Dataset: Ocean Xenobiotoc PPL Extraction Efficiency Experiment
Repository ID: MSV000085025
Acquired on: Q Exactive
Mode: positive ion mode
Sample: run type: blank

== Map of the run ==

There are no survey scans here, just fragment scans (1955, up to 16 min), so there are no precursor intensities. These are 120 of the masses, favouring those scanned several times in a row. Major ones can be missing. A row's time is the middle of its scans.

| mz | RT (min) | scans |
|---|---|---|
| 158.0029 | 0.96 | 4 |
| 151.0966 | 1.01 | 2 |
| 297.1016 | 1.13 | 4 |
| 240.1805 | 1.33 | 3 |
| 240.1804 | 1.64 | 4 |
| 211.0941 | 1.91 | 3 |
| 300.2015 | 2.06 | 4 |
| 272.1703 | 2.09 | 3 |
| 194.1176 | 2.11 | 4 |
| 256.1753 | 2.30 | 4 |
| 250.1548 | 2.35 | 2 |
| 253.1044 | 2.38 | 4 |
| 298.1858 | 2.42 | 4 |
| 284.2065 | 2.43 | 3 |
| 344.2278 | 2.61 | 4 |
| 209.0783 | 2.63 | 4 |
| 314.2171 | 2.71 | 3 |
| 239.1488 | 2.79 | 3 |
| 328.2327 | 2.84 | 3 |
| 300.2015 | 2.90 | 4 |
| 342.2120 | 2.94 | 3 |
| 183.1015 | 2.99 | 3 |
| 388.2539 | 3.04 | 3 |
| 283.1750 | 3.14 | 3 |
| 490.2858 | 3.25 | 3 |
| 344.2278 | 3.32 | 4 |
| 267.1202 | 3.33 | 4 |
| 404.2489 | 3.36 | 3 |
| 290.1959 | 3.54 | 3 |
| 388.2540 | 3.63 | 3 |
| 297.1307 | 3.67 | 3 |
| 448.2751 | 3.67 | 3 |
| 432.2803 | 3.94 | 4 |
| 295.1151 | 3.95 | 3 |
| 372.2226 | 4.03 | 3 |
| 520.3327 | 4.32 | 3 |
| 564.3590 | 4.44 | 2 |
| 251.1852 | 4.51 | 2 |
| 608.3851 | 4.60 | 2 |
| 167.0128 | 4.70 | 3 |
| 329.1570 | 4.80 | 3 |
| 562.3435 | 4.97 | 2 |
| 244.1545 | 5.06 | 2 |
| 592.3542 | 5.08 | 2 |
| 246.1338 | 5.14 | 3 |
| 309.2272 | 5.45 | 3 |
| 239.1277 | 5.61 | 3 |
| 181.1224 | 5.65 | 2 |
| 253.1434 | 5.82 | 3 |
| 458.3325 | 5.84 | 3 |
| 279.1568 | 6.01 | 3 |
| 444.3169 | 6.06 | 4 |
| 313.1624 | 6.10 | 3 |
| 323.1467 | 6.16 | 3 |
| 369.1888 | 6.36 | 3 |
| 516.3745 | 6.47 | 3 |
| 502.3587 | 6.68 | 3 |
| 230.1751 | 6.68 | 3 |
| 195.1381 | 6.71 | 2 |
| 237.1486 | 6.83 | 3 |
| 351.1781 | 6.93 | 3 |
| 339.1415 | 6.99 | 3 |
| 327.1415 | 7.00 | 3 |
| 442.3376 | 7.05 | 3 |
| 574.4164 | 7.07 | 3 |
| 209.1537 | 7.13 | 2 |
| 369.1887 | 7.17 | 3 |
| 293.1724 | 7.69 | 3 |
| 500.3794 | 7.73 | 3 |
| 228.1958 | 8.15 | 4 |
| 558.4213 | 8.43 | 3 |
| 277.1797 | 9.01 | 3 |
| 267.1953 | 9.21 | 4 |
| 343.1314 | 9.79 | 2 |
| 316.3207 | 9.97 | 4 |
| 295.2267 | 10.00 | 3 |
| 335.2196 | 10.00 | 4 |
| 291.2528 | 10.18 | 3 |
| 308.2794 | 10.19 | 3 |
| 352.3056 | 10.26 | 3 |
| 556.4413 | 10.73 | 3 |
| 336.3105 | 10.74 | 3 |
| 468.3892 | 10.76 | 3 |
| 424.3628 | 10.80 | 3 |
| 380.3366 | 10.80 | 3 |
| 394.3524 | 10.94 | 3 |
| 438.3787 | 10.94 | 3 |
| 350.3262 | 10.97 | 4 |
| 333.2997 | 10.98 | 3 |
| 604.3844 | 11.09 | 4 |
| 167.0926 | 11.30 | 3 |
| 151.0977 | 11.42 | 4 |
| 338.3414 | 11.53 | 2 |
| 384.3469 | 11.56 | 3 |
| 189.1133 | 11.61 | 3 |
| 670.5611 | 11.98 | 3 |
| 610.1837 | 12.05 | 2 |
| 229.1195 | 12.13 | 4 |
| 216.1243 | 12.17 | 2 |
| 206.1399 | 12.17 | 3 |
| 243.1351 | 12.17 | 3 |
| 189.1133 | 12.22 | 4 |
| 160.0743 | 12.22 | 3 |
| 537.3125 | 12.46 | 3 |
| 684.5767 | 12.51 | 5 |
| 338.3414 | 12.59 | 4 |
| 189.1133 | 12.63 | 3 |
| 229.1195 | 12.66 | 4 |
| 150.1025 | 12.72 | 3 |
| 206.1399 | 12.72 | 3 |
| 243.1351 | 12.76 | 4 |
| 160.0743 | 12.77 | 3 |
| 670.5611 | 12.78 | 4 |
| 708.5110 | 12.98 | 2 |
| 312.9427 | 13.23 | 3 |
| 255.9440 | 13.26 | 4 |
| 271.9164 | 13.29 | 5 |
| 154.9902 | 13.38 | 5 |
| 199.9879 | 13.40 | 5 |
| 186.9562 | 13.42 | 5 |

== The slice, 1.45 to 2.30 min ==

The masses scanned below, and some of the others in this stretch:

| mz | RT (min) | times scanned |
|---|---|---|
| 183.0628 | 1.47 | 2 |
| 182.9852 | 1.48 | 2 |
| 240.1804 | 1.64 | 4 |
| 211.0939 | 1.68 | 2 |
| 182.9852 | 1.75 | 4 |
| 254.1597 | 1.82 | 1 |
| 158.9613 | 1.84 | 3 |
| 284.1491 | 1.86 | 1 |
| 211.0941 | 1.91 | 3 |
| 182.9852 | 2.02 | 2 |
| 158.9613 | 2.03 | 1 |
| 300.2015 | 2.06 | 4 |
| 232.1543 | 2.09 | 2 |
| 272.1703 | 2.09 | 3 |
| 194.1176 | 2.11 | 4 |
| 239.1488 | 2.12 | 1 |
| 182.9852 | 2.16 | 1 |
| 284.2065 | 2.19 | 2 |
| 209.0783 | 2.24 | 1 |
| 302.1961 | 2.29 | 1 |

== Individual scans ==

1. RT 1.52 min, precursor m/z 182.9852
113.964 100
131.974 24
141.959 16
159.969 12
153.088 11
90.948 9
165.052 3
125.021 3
Reads as inorganic or metal-containing ion. Confidence 0.80.

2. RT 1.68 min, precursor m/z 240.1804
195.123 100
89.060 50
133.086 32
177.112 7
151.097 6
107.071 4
[M+NH4]+ of C10H22O5, probably 3,6,9,12-Tetraoxatetradecan-1-ol, CCOCCOCCOCCOCCO. Confidence 0.73.
Possible structures for C10H22O5 [M+NH4]+ (probability): 3,6,9,12-Tetraoxatetradecan-1-ol, CCOCCOCCOCCOCCO: 0.73; other: 0.27
Peaks: 89.060 = C4H9O2+; 107.071 = C4H11O3+ (*OCCOCCO); 151.097 = C6H15O4+ (*OCCOCCOCCO); 177.112 = C8H17O4+; 195.123 = C8H19O5+ (loss of C2H7N)

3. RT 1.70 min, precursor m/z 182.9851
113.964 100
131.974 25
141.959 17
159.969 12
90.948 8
Reads as inorganic or metal-containing ion. Confidence 0.80.

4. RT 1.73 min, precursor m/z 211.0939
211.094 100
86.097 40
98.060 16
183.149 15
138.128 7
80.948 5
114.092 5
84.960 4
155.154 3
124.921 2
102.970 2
No annotation.

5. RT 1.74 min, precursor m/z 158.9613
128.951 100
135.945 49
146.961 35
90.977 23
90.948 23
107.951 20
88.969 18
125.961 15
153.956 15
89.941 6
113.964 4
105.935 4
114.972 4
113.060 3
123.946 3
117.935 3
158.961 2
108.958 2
Reads as salt cluster ion. Confidence 0.80.

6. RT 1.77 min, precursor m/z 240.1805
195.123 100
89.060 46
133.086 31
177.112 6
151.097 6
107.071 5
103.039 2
[M+NH4]+ of C10H22O5, probably 3,6,9,12-Tetraoxatetradecan-1-ol, CCOCCOCCOCCOCCO. Confidence 0.73. Class: Organooxygen compounds.
Possible structures for C10H22O5 [M+NH4]+ (probability): 3,6,9,12-Tetraoxatetradecan-1-ol, CCOCCOCCOCCOCCO: 0.73; other: 0.27
Peaks: 89.060 = C4H9O2+; 107.071 = C4H11O3+ (*OCCOCCO); 151.097 = C6H15O4+ (*OCCOCCOCCO); 177.112 = C8H17O4+; 195.123 = C8H19O5+ (loss of C2H7N)

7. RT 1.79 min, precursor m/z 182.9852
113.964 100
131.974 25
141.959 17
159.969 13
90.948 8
Reads as inorganic or metal-containing ion. Confidence 0.80.

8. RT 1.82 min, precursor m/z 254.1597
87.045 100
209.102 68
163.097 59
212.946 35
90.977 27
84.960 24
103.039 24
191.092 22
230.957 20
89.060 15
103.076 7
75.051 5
C10H24NO6+; most likely C10H20O6 as [M+NH4]+. No structure assigned. Confidence 0.92.
Possible structures for C10H20O6 [M+NH4]+ (probability): ethyl 2-[2-[2-(2-hydroxyethoxy)ethoxy]ethoxy]acetate, CCOC(=O)COCCOCCOCCO: 0.23; other: 0.77
Peaks: 87.045 = C4H7O2+; 89.060 = C4H9O2+ (loss of C6H15NO4); 103.039 = C4H7O3+; 103.076 = C5H11O2+ (loss of C5H13NO4); 163.097 = C7H15O4+ (loss of C3H9NO2); 191.092 = C8H15O5+; 209.102 = C8H17O6+ (loss of C2H7N)

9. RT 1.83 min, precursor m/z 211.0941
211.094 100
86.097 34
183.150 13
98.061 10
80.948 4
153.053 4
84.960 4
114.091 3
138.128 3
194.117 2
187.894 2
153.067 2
No annotation.

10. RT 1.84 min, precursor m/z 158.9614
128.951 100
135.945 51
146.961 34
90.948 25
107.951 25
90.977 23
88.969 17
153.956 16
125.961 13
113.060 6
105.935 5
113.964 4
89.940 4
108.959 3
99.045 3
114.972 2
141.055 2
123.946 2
Reads as salt cluster ion. Confidence 0.80.

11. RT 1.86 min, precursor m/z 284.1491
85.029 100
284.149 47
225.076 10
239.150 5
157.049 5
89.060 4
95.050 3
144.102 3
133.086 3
Tentative composition C14H22NO5+. Confidence 0.80.
Peaks: 85.029 = C4H5O2+ (loss of C10H17NO3); 89.060 = C4H9O2+ (loss of C10H13NO3); 157.049 = C7H9O4+ (loss of C7H13NO); 225.076 = C11H13O5+ (loss of C3H9N); 284.149 = C14H22NO5+ precursor

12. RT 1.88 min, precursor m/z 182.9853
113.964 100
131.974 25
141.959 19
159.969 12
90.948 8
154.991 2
Reads as inorganic or metal-containing ion. Confidence 0.80.

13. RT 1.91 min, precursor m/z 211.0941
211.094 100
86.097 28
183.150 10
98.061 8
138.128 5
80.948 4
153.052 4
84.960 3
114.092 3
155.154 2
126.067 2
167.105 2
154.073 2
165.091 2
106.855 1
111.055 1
Fragments with one fitting formula: 126.067 C5H8N3O+.

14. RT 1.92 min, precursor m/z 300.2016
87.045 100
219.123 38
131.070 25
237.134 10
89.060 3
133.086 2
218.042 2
Tentatively Hexaethylene glycol, OCCOCCOCCOCCOCCOCCO (C12H26O7, [M+NH4]+). Confidence 0.61.
Possible structures for C12H26O7 [M+NH4]+ (probability): Hexaethylene glycol, OCCOCCOCCOCCOCCOCCO: 0.61; other: 0.39
Peaks: 87.045 = C4H7O2+; 131.070 = C6H11O3+; 219.123 = C10H19O5+; 237.134 = C10H21O6+

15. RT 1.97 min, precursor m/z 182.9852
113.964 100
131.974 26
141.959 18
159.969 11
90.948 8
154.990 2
Reads as inorganic or metal-containing ion. Confidence 0.80.

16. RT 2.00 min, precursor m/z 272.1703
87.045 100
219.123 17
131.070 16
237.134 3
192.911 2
C10H26NO7+; most likely C10H22O7 as [M+NH4]+. No structure assigned. Confidence 0.83.
Peaks: 87.045 = C4H7O2+; 131.070 = C6H11O3+; 219.123 = C10H19O5+ (loss of 2 H2O + NH3)

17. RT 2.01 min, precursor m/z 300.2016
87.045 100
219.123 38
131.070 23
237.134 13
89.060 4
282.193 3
Tentatively Hexaethylene glycol, OCCOCCOCCOCCOCCOCCO (C12H26O7, [M+NH4]+). Confidence 0.61.
Possible structures for C12H26O7 [M+NH4]+ (probability): Hexaethylene glycol, OCCOCCOCCOCCOCCOCCO: 0.61; other: 0.39
Peaks: 87.045 = C4H7O2+; 131.070 = C6H11O3+; 219.123 = C10H19O5+; 237.134 = C10H21O6+

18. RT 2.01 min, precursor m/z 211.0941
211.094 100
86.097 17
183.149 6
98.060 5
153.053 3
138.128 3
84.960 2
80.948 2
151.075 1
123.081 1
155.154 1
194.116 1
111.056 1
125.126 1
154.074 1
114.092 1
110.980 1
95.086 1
No confident match or formula.

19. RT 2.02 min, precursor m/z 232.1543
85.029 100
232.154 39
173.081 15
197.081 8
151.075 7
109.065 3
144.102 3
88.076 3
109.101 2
Fragments are those of a acylcarnitine. Mass fits CAR 4:0, C11H21NO4, as [M+H]+.
Peaks: 85.029 = C4H5O2+ (loss of C7H17NO2); 151.075 = C9H11O2+; 173.081 = C8H13O4+ (loss of C3H9N); 232.154 = C11H22NO4+ precursor

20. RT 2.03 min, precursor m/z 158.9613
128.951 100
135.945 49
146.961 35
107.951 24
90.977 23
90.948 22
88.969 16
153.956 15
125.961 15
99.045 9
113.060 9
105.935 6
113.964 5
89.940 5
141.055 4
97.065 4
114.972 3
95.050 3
Reads as salt cluster ion. Confidence 0.80.

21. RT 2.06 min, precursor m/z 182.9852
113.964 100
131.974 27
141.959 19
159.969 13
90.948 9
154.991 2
Reads as inorganic or metal-containing ion. Confidence 0.80.

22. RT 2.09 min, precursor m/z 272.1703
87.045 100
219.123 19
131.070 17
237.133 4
C10H26NO7+; most likely C10H22O7 as [M+NH4]+. No structure assigned. Confidence 0.83.
Peaks: 87.045 = C4H7O2+; 131.070 = C6H11O3+; 219.123 = C10H19O5+ (loss of 2 H2O + NH3); 237.133 = C10H21O6+ (loss of H2O + NH3)

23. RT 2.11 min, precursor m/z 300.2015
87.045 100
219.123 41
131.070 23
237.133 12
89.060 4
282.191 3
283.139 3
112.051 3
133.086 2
Tentatively Hexaethylene glycol, OCCOCCOCCOCCOCCOCCO (C12H26O7, [M+NH4]+). Confidence 0.61.
Possible structures for C12H26O7 [M+NH4]+ (probability): Hexaethylene glycol, OCCOCCOCCOCCOCCOCCO: 0.61; other: 0.39
Peaks: 87.045 = C4H7O2+; 89.060 = C4H9O2+; 131.070 = C6H11O3+; 219.123 = C10H19O5+; 237.133 = C10H21O6+

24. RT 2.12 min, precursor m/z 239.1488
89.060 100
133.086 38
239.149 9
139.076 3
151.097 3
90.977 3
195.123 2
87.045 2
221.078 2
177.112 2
Composition C10H23O6+; not identified further. Confidence 1.00. Class: Organooxygen compounds. May be an in-source fragment.
Peaks: 89.060 = C4H9O2+ (loss of C6H14O4); 133.086 = C6H13O3+ (loss of C4H10O3); 239.149 = C10H23O6+ precursor

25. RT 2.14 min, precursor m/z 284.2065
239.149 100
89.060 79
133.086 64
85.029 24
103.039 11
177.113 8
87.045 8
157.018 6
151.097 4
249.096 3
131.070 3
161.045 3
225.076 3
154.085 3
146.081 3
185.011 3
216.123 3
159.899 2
Tentatively 3,6,9,12,15-Pentaoxaheptadecan-1-ol, CCOCCOCCOCCOCCOCCO (C12H26O6, [M+NH4]+). Confidence 0.53. Class: Organooxygen compounds.
Possible structures for C12H26O6 [M+NH4]+ (probability): 3,6,9,12,15-Pentaoxaheptadecan-1-ol, CCOCCOCCOCCOCCOCCO: 0.53; other: 0.47
Peaks: 85.029 = C4H5O2+; 87.045 = C4H7O2+; 89.060 = C4H9O2+; 103.039 = C4H7O3+; 133.086 = C6H13O3+; 151.097 = C6H15O4+ (loss of C6H15NO2); 239.149 = C10H23O6+ (loss of C2H7N)

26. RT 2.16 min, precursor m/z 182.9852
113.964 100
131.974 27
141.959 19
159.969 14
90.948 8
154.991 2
Reads as inorganic or metal-containing ion. Confidence 0.80.

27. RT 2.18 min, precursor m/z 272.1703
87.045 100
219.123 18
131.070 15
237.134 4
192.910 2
C10H26NO7+; most likely C10H22O7 as [M+NH4]+. No structure assigned. Confidence 0.83.
Peaks: 87.045 = C4H7O2+; 131.070 = C6H11O3+; 219.123 = C10H19O5+ (loss of 2 H2O + NH3); 237.134 = C10H21O6+ (loss of H2O + NH3)

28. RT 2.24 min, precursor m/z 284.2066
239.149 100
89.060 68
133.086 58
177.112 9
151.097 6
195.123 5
Tentatively 3,6,9,12,15-Pentaoxaheptadecan-1-ol, CCOCCOCCOCCOCCOCCO (C12H26O6, [M+NH4]+). Confidence 0.55. Class: Organooxygen compounds.
Possible structures for C12H26O6 [M+NH4]+ (probability): 3,6,9,12,15-Pentaoxaheptadecan-1-ol, CCOCCOCCOCCOCCOCCO: 0.55; other: 0.45
Peaks: 89.060 = C4H9O2+; 133.086 = C6H13O3+; 151.097 = C6H15O4+ (loss of C6H15NO2); 195.123 = C8H19O5+ (loss of C4H11NO); 239.149 = C10H23O6+ (loss of C2H7N)

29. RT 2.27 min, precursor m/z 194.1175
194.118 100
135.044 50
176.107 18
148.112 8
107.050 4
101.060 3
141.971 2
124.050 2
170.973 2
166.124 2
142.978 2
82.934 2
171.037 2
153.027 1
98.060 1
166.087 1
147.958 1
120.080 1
C11H16NO2+; most likely C11H15NO2 as [M+H]+. No structure assigned. Confidence 0.84.
Possible structures for C11H15NO2 [M+H]+ (probability): 2-phenyl-2-(propylamino)acetic acid, CCCNC(C(=O)O)c1ccccc1: 0.13; 2-phenyl-2-(trimethylazaniumyl)acetate, C[N+](C)(C)C(C(=O)[O-])c1ccccc1: 0.07; other: 0.80
Peaks: 101.060 = C5H9O2+ (loss of C6H7N); 107.050 = C7H7O+ (loss of C4H9NO); 135.044 = C8H7O2+ (loss of C3H9N); 148.112 = C10H14N+ (loss of CH2O2); 176.107 = C11H14NO+ (loss of H2O); 194.118 = C11H16NO2+ precursor

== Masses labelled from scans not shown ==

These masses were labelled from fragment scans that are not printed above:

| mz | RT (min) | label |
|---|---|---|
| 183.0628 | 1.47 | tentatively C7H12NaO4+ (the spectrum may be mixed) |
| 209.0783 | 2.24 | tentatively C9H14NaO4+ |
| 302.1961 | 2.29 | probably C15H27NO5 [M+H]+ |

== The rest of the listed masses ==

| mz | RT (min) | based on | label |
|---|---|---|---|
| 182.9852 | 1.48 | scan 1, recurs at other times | probably an inorganic or metal-containing ion (perhaps background, or a peak's tail) |
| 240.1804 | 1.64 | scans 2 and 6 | likely 3,6,9,12-Tetraoxatetradecan-1-ol, C10H22O5 [M+NH4]+, usually a lab contaminant |
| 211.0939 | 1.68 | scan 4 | unknown |
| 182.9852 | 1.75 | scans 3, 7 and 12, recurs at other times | probably an inorganic or metal-containing ion (perhaps background, or a peak's tail) |
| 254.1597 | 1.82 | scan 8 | probably C10H20O6 [M+NH4]+ |
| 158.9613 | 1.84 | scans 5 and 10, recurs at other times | probably a salt cluster ion (perhaps background, or a peak's tail) |
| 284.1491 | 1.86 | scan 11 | tentatively C14H22NO5+ |
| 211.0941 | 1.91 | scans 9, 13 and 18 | unknown |
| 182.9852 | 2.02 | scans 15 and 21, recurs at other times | probably an inorganic or metal-containing ion (perhaps background, or a peak's tail) |
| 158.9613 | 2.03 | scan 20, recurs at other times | probably a salt cluster ion (perhaps background, or a peak's tail) |
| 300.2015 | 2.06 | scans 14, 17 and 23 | tentatively Hexaethylene glycol, C12H26O7 [M+NH4]+, usually a lab contaminant |
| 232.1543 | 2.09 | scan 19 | CAR 4:0, C11H21NO4 [M+H]+ |
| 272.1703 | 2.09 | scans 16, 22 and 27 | probably C10H22O7 [M+NH4]+ |
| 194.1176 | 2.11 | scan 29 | probably C11H15NO2 [M+H]+ |
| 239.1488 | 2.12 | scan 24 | C10H23O6+ |
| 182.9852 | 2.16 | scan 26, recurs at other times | probably an inorganic or metal-containing ion (perhaps background, or a peak's tail) |
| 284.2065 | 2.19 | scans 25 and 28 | tentatively 3,6,9,12,15-Pentaoxaheptadecan-1-ol, C12H26O6 [M+NH4]+, usually a lab contaminant |